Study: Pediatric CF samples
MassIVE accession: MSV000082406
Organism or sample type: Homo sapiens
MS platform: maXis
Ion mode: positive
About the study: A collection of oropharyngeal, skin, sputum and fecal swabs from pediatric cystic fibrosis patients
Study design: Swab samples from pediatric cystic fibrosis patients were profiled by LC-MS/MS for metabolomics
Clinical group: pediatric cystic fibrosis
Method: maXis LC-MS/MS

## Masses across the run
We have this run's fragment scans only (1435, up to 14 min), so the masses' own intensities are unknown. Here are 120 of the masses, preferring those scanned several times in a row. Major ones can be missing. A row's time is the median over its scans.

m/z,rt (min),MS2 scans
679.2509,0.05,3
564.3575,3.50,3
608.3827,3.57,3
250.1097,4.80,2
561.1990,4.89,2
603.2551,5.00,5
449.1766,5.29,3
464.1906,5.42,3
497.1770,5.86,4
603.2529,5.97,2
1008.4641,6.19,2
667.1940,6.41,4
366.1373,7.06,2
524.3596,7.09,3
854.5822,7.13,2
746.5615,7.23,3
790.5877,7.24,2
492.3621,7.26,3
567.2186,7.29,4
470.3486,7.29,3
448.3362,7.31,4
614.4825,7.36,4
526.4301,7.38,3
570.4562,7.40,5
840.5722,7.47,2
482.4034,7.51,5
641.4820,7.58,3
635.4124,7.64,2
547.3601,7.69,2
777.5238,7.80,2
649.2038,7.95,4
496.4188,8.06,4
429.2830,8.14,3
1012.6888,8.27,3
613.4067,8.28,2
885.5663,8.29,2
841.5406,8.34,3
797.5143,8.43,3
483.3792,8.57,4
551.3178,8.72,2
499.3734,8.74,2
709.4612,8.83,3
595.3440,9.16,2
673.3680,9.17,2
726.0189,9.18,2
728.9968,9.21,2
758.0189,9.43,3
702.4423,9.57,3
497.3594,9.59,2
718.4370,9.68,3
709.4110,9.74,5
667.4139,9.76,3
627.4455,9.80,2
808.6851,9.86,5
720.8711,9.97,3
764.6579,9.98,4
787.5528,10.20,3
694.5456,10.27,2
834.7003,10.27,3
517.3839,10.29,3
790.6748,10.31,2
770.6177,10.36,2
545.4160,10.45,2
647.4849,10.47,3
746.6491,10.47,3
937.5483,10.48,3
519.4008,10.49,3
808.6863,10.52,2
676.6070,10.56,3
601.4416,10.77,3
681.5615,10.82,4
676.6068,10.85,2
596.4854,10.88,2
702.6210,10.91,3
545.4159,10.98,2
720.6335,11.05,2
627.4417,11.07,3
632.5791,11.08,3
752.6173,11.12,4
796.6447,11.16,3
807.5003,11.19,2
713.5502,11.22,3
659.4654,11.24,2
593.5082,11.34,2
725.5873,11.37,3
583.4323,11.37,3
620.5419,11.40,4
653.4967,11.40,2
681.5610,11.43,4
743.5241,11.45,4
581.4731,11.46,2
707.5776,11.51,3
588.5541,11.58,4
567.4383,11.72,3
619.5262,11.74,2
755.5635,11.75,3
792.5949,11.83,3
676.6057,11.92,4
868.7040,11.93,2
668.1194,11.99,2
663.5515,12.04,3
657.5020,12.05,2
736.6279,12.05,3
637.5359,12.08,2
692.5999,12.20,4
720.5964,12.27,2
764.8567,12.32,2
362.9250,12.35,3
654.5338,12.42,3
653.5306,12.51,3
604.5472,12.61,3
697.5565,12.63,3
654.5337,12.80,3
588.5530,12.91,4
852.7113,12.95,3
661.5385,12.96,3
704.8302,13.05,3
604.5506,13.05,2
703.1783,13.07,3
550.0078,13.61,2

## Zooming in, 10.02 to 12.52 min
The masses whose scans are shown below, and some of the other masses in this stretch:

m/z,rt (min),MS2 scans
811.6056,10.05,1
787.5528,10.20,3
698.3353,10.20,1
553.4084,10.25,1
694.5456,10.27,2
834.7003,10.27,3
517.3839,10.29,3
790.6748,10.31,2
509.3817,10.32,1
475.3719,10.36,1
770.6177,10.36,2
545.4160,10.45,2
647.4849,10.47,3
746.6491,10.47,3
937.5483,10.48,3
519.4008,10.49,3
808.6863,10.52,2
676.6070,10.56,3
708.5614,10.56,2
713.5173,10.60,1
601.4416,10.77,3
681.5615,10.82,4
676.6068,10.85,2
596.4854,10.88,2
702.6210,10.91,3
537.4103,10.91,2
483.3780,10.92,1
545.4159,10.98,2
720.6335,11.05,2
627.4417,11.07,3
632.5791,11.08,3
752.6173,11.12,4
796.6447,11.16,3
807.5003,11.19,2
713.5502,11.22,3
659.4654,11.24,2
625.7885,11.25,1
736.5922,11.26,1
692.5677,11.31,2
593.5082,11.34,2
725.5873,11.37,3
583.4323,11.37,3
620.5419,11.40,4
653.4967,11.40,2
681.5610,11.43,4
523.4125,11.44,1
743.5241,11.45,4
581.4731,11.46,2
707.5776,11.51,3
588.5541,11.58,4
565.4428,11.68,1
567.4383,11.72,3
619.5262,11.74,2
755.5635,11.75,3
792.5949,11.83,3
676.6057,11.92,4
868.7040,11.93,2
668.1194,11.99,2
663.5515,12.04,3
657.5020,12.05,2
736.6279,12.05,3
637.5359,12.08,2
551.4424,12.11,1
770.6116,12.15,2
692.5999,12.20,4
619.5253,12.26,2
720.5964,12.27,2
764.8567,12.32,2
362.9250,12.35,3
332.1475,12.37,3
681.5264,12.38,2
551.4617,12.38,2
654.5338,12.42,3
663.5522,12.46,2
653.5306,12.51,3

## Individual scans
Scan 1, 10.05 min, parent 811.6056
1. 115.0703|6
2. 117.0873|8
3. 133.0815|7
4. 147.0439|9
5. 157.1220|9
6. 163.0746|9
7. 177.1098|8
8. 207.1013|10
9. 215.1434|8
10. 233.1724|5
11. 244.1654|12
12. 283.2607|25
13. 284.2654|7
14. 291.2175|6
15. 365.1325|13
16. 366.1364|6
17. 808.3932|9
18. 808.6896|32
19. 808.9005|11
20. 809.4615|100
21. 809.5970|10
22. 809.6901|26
Tentative composition C45H88KO9+. This ion alone may not settle the call.

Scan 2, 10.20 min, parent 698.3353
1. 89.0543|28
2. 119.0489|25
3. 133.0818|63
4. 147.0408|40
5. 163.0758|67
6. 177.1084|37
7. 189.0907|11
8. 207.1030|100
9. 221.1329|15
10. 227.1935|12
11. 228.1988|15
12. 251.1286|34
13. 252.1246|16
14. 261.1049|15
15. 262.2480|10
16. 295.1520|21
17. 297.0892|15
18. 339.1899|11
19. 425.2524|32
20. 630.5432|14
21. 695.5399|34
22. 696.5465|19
Level 4: C37H41F2N9O3 | [M+H]+.
Fragment ions: 119.0489 = C8H7O+; 133.0818 = C7H11F2+; 207.1030 = C10H12FN4+; 261.1049 = C11H15F2N2O3+; 262.2480 = C13H32N3O2+; 295.1520 = C12H19N6O3+; 339.1899 = C23H25F2+; 425.2524 = C24H33N4O3+

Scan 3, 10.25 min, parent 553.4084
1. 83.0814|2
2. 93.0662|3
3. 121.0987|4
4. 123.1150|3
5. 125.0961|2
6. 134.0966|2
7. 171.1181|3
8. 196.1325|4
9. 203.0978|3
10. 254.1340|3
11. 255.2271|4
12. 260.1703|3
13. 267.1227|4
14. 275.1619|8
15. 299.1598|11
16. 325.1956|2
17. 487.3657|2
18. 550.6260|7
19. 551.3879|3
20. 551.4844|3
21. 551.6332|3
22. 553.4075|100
Small ions: 134.0966 C9H12N+, 125.0961 C8H13O+. No confident formula. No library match.

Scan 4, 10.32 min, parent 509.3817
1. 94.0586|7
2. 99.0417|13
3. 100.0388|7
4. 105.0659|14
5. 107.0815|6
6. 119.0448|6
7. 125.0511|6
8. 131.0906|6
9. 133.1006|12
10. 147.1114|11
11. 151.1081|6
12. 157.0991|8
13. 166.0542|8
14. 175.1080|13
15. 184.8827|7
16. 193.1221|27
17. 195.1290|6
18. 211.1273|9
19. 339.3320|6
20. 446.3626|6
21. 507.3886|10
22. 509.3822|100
Small ions: 133.1006 C10H13+, 107.0815 C3H11N2O2+, 105.0659 C3H9N2O2+, 100.0388 C4H6NO2+. No confident formula. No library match.

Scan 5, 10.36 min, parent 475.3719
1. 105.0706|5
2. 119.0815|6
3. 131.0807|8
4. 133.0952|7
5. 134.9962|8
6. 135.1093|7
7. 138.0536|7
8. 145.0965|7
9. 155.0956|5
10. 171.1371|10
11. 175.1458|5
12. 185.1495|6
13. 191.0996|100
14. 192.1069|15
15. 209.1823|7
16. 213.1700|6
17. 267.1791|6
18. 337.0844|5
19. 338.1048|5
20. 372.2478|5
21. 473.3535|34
Small ions: 145.0965 C6H13N2O2+, 131.0807 C5H11N2O2+, 119.0815 C4H11N2O2+. No confident formula. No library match.

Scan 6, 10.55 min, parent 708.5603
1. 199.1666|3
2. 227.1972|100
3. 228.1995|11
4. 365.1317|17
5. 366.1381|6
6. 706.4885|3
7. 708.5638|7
Tentative composition C38H78NO10+. This spectrum alone may not be enough to confirm it. Much of the strong signal is not assigned to this ion.

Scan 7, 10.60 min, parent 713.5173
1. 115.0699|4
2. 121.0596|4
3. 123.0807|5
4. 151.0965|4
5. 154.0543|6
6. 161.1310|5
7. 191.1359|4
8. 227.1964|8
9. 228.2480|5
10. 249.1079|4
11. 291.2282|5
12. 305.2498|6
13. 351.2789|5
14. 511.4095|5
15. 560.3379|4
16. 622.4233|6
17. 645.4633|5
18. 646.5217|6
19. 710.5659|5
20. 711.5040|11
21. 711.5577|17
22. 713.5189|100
Tentative composition C38H74NaO10+. This ion alone may not settle the call.

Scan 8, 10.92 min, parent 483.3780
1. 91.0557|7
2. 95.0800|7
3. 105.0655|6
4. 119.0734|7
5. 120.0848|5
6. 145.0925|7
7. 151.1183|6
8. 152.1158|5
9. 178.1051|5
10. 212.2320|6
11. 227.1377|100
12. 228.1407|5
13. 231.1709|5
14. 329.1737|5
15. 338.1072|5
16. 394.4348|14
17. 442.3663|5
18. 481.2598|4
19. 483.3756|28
Small ions: 105.0655 C3H9N2O2+. Candidate ion formulas, none certain: C27H51N2O5+, score 0.12. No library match.

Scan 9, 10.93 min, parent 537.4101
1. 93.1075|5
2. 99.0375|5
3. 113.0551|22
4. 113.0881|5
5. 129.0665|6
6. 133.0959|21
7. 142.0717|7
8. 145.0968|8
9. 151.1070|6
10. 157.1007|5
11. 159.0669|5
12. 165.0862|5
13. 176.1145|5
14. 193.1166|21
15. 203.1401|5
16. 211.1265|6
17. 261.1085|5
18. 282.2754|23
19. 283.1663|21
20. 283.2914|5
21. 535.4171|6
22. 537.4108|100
Small ions: 157.1007 C12H13+, 151.1070 C5H15N2O3+, 145.0968 C6H13N2O2+. No confident formula. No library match.

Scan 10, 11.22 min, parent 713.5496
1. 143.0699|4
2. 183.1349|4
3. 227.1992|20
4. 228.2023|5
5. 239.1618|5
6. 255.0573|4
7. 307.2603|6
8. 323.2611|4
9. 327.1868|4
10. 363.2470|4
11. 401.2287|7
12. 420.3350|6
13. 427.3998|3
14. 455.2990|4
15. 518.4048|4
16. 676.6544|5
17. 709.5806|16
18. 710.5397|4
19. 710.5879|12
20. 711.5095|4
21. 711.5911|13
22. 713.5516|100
Small ions: 143.0699 C7H11O3+. No confident formula. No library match.

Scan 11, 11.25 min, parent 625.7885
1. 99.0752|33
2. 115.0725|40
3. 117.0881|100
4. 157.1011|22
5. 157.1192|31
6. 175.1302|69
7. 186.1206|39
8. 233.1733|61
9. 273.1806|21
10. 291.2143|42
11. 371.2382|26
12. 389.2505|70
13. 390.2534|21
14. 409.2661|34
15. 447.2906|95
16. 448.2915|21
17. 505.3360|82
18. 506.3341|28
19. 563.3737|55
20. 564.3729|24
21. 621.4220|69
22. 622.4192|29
Small ions: 157.1011 C12H13+. No confident formula. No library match.

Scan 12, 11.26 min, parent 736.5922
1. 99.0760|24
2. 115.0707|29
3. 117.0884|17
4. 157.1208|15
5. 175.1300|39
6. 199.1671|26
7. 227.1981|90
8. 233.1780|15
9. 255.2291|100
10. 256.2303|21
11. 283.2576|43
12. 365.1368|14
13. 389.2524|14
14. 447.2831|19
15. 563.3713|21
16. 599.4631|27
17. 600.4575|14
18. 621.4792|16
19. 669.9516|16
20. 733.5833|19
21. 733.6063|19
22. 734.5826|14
No confident formula. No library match.

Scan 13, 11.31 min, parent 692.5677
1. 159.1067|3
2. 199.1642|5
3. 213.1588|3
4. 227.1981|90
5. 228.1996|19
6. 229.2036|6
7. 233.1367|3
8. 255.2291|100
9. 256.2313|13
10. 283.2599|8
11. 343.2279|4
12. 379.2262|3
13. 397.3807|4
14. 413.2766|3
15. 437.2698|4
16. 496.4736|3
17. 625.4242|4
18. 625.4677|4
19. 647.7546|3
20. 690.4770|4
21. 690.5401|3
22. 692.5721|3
Candidate ion formulas, none certain: C37H79N3O6P+, score 0.14. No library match.

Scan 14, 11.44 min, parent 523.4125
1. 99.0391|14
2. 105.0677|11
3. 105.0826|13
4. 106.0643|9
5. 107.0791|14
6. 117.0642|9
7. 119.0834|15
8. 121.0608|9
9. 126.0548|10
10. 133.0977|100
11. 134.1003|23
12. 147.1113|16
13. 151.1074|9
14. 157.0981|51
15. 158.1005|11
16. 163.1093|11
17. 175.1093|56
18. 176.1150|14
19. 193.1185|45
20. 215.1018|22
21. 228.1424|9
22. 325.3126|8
Small ions: 151.1074 C5H15N2O3+, 126.0548 C6H8NO2+, 106.0643 C7H8N+. No confident formula. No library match.

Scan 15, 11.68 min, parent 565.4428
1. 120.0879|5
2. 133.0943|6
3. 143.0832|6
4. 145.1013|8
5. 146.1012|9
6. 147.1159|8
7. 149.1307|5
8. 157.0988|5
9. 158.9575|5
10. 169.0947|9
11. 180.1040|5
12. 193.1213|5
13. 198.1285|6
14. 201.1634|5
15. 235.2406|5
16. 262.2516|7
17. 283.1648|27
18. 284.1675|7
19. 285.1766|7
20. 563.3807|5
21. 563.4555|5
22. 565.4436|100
Small ions: 147.1159 C11H15+, 145.1013 C11H13+. No confident formula. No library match.

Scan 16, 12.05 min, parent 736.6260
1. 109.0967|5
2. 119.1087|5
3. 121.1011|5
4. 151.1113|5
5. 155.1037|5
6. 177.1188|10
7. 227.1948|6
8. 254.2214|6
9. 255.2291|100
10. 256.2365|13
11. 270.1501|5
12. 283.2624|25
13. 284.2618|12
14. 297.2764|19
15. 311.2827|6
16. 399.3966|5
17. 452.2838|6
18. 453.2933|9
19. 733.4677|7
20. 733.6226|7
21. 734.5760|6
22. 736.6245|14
Small ions: 151.1113 C10H15O+, 121.1011 C9H13+. No confident formula. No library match.

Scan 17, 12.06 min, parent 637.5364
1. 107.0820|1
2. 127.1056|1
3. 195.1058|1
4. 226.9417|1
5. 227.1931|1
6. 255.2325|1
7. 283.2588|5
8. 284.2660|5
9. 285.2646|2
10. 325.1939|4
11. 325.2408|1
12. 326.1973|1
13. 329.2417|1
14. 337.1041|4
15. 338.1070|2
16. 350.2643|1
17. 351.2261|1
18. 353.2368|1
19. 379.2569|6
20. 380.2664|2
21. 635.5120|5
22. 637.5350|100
Tentative composition C39H73O6+. This scan alone may not settle the call.

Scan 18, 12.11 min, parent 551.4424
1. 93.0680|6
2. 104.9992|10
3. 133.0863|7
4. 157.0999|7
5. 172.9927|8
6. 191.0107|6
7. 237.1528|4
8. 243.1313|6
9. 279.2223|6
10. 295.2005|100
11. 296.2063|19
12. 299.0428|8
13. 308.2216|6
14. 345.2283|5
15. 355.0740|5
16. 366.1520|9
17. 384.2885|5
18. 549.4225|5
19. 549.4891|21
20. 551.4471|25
Small ions: 157.0999 C12H13+, 133.0863 C6H13O3+. No confident formula. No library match.

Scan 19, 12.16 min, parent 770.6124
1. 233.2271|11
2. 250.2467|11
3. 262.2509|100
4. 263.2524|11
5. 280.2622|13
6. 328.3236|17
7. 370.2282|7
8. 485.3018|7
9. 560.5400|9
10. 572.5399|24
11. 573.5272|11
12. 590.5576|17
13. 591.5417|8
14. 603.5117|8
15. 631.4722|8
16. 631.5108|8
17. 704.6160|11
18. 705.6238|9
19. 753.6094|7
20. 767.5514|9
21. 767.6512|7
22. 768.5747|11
Likely formula C44H83NO9 ([M+H]+, ion C44H84NO9+). Class: Sphingolipids.
Fragment ions: 262.2509 = C18H32N+; 280.2622 = C18H34NO+; 560.5400 = C37H70NO2+; 572.5399 = C38H70NO2+; 573.5272 = C41H67N+•; 631.5108 = C36H71O8+

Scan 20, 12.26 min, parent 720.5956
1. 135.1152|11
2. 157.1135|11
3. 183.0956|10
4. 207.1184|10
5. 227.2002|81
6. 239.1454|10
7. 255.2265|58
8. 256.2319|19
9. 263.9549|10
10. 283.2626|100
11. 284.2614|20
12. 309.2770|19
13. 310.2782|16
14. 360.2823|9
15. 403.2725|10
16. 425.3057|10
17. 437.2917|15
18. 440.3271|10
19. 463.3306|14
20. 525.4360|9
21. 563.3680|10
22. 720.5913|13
Tentative composition C40H82NO9+.

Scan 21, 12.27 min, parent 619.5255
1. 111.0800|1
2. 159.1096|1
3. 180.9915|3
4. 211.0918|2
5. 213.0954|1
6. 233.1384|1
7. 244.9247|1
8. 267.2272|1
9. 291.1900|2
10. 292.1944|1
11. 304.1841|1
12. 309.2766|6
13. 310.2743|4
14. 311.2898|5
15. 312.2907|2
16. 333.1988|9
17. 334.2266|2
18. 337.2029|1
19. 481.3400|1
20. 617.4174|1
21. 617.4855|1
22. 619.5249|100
Tentative composition C39H71O5+. This scan alone may not settle the call.

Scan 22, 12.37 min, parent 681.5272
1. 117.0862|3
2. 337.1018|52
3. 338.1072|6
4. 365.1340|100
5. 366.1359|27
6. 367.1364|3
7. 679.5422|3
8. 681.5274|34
Candidate ion formulas, none certain: C37H75N2NaO5P+, score 0.13. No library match.

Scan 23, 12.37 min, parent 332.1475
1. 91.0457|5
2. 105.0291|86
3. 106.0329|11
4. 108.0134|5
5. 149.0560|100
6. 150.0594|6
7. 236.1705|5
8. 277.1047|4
The ion is C18H22NO5+. This scan alone may not settle the call. Much of the strong signal is not assigned to this ion.

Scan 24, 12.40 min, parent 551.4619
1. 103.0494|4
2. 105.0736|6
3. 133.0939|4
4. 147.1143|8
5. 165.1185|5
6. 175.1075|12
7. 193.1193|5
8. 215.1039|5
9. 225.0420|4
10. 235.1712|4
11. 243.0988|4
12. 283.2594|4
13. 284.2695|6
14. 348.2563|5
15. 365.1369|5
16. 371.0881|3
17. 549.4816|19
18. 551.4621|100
The ion is C32H64NaO5+. This ion alone may not settle the call.

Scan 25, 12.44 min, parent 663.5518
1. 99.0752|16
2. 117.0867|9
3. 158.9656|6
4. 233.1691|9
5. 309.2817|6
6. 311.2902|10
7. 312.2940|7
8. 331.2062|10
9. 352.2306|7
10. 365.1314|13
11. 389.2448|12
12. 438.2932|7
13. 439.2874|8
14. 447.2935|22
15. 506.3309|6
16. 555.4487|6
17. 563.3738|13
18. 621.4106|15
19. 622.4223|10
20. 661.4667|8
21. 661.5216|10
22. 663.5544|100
Tentative composition C41H75O6+. This scan alone may not settle the call.

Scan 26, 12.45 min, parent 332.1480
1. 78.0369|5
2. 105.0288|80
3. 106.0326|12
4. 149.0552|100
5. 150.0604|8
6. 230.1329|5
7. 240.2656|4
The ion is C18H22NO5+. This scan alone may not settle the call. Much of the strong signal is not assigned to this ion.

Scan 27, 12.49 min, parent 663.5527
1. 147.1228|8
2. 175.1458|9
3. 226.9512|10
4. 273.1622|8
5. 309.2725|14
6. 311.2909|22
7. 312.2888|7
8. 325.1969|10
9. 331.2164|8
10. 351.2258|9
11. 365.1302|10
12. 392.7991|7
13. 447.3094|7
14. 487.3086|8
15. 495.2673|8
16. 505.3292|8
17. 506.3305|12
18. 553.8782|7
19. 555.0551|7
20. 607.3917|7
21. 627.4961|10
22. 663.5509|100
Tentative composition C41H75O6+. This scan alone may not settle the call.

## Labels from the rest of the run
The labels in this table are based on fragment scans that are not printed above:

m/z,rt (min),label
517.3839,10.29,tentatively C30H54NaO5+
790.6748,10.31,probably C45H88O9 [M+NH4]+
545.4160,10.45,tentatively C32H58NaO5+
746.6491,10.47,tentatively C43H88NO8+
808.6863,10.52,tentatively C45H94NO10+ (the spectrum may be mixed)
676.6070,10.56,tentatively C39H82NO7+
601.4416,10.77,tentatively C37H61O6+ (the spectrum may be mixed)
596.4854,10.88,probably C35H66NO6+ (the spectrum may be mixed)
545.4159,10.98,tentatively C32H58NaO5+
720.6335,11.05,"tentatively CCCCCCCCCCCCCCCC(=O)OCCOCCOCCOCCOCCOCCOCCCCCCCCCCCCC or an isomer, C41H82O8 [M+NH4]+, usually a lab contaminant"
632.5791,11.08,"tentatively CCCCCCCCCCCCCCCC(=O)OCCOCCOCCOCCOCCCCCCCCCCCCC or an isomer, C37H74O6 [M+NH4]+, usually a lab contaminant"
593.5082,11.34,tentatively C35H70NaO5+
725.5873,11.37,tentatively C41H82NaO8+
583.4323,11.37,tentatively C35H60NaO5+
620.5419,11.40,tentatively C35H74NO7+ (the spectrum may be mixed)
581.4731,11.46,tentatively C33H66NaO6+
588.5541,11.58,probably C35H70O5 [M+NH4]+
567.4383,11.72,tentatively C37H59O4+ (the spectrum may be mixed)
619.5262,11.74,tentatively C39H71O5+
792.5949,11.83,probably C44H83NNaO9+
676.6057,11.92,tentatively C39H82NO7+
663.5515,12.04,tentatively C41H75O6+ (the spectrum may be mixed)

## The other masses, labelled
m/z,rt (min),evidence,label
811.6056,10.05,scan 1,tentatively C45H88KO9+
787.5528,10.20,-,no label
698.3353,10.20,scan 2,probably C37H41F2N9O3 [M+H]+
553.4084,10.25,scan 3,no label
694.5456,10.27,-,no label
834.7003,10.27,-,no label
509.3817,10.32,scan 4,no label
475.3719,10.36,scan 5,no label
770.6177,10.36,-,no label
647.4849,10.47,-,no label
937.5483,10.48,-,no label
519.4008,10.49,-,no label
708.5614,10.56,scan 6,tentatively C38H78NO10+ (the spectrum may be mixed)
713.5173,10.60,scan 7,tentatively C38H74NaO10+
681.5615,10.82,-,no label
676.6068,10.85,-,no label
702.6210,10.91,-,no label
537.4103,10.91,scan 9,no label
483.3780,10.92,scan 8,no label
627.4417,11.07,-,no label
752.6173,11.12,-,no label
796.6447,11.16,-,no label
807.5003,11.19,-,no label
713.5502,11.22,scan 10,no label
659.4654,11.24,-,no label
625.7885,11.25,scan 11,no label
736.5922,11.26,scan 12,no label
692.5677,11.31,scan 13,no label
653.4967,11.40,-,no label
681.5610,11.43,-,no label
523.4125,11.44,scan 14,no label
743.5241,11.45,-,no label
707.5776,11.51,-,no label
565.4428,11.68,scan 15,no label
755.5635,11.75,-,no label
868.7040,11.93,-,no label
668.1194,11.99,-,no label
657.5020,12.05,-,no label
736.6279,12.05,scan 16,no label
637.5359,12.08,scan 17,tentatively C39H73O6+
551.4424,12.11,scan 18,no label
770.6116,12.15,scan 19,probably C44H83NO9 [M+H]+
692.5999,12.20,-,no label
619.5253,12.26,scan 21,tentatively C39H71O5+
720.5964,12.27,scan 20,tentatively C40H82NO9+
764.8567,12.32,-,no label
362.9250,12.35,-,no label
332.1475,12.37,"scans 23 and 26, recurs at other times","probably C18H22NO5+ (the spectrum may be mixed) (perhaps background, or a peak's tail)"
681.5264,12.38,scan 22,no label
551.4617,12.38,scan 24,probably C32H64NaO5+
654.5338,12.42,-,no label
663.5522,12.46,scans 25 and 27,tentatively C41H75O6+
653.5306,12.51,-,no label